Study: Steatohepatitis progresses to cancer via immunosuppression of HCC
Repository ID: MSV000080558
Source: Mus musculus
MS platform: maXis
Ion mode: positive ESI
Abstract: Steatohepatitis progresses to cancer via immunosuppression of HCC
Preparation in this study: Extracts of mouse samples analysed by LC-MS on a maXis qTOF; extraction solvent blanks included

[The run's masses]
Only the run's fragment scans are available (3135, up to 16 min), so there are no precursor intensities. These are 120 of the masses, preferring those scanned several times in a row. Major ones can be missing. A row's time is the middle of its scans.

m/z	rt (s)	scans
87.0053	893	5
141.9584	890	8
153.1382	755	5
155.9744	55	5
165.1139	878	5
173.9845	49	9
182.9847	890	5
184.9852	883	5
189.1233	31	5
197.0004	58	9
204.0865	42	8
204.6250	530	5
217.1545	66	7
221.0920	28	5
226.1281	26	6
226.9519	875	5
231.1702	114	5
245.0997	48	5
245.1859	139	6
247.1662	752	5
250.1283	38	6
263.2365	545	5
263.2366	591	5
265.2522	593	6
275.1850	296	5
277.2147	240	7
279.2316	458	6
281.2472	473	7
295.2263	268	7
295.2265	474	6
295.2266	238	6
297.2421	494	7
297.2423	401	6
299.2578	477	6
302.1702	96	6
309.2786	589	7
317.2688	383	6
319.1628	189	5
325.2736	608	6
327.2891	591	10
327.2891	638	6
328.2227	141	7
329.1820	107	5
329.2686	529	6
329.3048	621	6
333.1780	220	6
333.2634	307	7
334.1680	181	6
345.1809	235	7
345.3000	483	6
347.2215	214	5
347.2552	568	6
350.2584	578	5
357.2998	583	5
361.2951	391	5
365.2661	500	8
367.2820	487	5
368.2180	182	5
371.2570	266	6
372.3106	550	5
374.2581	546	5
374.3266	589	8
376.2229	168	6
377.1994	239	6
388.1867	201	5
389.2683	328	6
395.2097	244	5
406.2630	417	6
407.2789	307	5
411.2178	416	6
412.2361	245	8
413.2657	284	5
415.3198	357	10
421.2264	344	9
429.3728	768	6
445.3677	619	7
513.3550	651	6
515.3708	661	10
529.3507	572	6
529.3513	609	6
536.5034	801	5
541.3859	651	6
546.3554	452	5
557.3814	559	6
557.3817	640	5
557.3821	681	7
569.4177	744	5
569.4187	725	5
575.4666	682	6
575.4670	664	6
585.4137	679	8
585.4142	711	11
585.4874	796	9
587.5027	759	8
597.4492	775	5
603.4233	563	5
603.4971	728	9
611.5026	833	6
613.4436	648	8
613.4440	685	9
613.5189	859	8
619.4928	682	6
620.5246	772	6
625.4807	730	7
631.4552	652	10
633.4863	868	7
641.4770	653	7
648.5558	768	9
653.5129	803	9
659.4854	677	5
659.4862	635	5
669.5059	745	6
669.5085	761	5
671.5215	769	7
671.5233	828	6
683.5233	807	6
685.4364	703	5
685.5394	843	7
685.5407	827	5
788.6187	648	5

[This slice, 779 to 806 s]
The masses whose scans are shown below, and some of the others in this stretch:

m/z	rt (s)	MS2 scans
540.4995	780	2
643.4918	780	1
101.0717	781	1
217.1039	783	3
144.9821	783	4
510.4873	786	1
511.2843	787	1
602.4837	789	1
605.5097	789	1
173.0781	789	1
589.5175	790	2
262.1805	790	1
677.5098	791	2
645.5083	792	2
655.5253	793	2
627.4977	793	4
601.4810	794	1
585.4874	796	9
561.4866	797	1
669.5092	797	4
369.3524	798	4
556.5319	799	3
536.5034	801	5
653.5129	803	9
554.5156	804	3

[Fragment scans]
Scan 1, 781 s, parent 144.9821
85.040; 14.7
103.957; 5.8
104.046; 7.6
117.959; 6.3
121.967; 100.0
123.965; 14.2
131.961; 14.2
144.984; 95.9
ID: Reads as inorganic or metal-containing ion.

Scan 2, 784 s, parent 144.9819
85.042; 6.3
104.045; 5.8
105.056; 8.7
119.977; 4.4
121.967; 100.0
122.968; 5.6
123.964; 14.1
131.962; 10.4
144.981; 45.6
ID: Reads as inorganic or metal-containing ion.

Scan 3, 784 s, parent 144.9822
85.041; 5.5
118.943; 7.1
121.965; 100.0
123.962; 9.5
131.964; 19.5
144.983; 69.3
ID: Reads as inorganic or metal-containing ion.

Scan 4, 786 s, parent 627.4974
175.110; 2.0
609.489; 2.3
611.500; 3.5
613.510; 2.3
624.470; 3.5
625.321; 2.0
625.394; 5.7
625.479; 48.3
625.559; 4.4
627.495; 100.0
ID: Tentative composition C40H67O5+. A better scan would help confirm this.

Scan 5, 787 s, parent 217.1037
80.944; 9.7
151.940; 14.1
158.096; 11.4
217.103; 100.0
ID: Reads as inorganic or metal-containing ion. A better scan would help confirm this.

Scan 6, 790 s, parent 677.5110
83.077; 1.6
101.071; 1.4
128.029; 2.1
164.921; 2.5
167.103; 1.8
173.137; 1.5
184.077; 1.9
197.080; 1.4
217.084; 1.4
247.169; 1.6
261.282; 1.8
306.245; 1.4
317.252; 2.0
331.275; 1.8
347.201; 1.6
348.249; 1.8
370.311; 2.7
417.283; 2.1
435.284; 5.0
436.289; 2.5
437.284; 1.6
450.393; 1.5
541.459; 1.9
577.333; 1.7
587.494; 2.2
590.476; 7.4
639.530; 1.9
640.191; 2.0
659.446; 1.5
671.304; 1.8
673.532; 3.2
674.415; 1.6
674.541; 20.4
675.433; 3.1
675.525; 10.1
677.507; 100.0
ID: Tentative composition C37H70N2NaO7+. A better scan would help confirm this.

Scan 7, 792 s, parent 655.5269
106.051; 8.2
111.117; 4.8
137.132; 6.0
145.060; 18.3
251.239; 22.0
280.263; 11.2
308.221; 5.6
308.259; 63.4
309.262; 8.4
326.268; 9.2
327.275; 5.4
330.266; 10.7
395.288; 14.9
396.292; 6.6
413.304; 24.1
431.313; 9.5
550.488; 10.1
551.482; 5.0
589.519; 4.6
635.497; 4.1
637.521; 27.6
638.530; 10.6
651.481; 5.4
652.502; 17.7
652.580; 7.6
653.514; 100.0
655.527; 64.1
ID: Ion C37H71N2O7+, likely [M+H]+ of C37H70N2O7; structure open.

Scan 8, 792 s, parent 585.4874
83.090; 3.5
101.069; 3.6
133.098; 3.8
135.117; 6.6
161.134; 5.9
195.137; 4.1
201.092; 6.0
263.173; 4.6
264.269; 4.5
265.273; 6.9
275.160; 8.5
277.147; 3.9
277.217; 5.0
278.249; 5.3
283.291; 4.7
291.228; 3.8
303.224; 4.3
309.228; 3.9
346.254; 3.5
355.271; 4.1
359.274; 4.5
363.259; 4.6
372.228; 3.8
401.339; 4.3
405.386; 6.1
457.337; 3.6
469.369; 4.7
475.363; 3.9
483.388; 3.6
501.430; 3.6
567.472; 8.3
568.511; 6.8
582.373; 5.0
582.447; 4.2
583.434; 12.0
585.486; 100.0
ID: Tentative composition C38H65O4+.

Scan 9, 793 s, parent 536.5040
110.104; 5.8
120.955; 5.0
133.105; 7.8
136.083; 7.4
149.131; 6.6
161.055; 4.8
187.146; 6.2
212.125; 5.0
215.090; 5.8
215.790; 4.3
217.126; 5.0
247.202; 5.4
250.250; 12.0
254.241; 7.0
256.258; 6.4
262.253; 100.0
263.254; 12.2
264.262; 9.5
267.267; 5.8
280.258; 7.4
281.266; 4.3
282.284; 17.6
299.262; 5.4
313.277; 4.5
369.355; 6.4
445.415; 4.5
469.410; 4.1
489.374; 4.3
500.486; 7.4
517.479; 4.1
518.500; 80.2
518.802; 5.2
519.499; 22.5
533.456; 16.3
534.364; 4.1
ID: The ion is C34H66NO3+. A better scan would help confirm this.

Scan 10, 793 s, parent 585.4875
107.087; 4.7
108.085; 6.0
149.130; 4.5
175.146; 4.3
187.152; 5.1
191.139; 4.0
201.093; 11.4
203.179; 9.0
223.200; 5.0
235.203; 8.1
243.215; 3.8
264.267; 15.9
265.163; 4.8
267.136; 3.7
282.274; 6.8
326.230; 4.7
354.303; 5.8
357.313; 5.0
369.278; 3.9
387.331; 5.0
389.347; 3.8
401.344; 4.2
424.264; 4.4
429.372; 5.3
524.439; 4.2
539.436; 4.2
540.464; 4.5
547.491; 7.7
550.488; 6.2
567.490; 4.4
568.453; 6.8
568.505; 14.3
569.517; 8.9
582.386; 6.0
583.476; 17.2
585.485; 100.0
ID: The ion is C38H65O4+. A better scan would help confirm this.

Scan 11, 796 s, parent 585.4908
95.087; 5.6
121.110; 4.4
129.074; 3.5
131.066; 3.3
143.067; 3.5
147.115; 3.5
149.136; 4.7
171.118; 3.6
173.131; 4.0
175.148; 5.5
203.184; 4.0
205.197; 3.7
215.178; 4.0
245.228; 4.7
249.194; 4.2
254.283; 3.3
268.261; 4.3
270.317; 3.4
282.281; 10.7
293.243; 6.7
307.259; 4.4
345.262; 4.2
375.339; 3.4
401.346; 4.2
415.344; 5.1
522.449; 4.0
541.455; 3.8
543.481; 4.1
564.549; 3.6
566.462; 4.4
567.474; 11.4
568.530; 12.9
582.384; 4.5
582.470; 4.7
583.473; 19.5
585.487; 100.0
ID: Mass differences fit C2H2O to 543.481. The ion is C38H65O4+. A better scan would help confirm this.

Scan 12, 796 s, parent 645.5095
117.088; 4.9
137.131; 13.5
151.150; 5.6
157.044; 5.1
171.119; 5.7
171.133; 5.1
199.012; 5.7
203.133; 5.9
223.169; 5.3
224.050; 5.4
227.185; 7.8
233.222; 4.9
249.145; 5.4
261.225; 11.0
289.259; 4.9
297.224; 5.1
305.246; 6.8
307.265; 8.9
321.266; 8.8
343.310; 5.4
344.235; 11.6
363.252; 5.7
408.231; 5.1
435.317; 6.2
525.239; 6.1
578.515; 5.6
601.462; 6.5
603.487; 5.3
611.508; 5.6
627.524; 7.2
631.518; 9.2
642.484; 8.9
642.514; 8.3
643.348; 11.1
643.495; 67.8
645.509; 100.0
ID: Tentative composition C40H69O6+.

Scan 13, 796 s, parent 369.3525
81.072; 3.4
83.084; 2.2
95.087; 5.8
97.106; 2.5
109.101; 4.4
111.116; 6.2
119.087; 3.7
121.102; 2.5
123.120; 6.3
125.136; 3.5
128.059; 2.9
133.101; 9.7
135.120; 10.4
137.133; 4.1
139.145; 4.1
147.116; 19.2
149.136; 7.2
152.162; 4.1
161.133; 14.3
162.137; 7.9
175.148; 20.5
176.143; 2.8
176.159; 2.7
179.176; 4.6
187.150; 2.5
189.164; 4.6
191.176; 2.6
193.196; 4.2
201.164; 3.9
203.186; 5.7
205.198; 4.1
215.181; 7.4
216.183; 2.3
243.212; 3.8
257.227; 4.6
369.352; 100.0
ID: [M+H-H2O]+ of C27H46O; a weak lead is Cholesterol, CC(C)CCCC(C)C1CCC2C3CC=C4CC(O)CCC4(C)C3CCC12C or something close to it.

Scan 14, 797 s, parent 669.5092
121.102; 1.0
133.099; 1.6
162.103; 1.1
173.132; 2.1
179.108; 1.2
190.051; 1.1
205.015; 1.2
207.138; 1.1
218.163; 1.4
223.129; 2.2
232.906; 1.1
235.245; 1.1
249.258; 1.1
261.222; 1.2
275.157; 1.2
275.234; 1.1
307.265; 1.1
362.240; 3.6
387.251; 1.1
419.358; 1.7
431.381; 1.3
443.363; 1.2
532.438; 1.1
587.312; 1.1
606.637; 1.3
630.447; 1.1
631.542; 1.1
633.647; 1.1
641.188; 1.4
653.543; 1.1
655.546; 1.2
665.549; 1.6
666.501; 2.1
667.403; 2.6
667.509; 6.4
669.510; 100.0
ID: Tentative composition C42H69O6+. A better scan would help confirm this.

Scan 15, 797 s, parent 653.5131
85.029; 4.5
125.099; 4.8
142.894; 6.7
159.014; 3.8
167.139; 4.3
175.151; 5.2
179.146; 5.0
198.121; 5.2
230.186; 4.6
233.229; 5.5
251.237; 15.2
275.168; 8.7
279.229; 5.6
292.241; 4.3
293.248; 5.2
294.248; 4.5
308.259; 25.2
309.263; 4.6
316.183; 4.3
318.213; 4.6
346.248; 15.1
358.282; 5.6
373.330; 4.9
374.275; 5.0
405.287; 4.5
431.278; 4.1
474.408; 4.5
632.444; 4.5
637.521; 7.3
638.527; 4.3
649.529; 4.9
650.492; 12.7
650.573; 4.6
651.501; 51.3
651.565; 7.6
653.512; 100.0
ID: Fragments with one fitting formula: 85.029 C4H5O2+. Candidate ion formulas, none certain: C34H73N2O7S+, score 0.08. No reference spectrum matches.

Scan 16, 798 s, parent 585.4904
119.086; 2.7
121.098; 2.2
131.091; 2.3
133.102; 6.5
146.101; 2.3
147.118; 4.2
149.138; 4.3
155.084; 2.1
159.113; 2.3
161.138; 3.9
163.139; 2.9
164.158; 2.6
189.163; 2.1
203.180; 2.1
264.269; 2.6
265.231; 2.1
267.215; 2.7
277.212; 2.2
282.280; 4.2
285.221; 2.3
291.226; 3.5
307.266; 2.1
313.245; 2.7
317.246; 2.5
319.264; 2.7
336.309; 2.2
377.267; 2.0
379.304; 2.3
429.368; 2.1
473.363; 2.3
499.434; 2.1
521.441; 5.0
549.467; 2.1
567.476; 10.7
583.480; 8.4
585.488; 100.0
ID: Tentative composition C38H65O4+. A better scan would help confirm this.

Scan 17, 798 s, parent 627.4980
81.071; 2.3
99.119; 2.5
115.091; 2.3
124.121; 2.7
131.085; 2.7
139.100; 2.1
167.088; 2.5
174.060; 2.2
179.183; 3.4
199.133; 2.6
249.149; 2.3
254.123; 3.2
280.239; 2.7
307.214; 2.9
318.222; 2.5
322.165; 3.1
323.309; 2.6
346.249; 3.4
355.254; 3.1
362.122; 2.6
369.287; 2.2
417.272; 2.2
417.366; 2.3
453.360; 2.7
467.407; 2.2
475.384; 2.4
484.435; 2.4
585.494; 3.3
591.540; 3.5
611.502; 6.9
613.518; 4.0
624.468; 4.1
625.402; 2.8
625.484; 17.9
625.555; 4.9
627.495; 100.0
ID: Tentative composition C40H67O5+.

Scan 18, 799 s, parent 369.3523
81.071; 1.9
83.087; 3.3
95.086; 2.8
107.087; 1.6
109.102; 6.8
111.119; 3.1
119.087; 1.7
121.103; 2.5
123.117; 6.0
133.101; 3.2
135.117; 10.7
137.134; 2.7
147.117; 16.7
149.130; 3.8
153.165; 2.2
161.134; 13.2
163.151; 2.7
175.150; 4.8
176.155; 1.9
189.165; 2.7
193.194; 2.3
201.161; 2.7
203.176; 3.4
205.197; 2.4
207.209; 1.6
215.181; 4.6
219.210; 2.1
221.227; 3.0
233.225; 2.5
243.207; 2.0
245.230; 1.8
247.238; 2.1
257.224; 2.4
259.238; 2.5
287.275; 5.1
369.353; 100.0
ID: The ion is C27H45+. A better scan would help confirm this.

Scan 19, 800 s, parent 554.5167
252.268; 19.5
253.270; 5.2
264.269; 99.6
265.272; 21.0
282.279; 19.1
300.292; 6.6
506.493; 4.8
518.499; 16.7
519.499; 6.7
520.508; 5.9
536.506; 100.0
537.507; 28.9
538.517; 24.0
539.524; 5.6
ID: Tentative: Cer 34:1;O3 (C34H67NO4, [M+H]+).

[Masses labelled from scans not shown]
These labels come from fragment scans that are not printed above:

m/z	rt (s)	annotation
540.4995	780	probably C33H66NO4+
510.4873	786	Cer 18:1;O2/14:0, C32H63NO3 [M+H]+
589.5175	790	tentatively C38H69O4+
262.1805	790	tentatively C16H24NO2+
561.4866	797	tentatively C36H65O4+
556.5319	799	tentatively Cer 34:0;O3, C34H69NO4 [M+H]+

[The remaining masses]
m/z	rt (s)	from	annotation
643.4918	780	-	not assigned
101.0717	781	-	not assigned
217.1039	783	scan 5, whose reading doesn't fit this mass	not assigned
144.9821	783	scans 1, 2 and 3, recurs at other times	probably an inorganic or metal-containing ion (perhaps background, or a peak's tail)
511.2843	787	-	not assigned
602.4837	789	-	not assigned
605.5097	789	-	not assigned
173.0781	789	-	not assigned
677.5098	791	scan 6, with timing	probably [M+Na]+ of the molecule that gives 655.5253 (C37H70N2O7)
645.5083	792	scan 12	tentatively C40H69O6+
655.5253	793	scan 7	probably C37H70N2O7 [M+H]+
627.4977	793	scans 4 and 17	tentatively C40H67O5+
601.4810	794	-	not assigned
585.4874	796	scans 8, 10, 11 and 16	tentatively C38H65O4+
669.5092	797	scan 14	tentatively C42H69O6+
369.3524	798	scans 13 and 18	tentatively Cholesterol or an isomer, C27H46O [M+H-H2O]+
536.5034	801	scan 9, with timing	probably [M+H-H2O]+ of the molecule that gives 554.5156 (tentatively Cer 34:1;O3 or an isomer)
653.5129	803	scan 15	not assigned
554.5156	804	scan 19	tentatively Cer 34:1;O3 or an isomer, C34H67NO4 [M+H]+

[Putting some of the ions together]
- At 793 s, 2 masses probably come from one molecule, C37H70N2O7: 655.5253 [M+H]+ and 677.5098 [M+Na]+.
- At 804 s, 2 masses probably come from one molecule, tentatively Cer 34:1;O3 or an isomer (C34H67NO4): 554.5156 [M+H]+ and 536.5034 [M+H-H2O]+.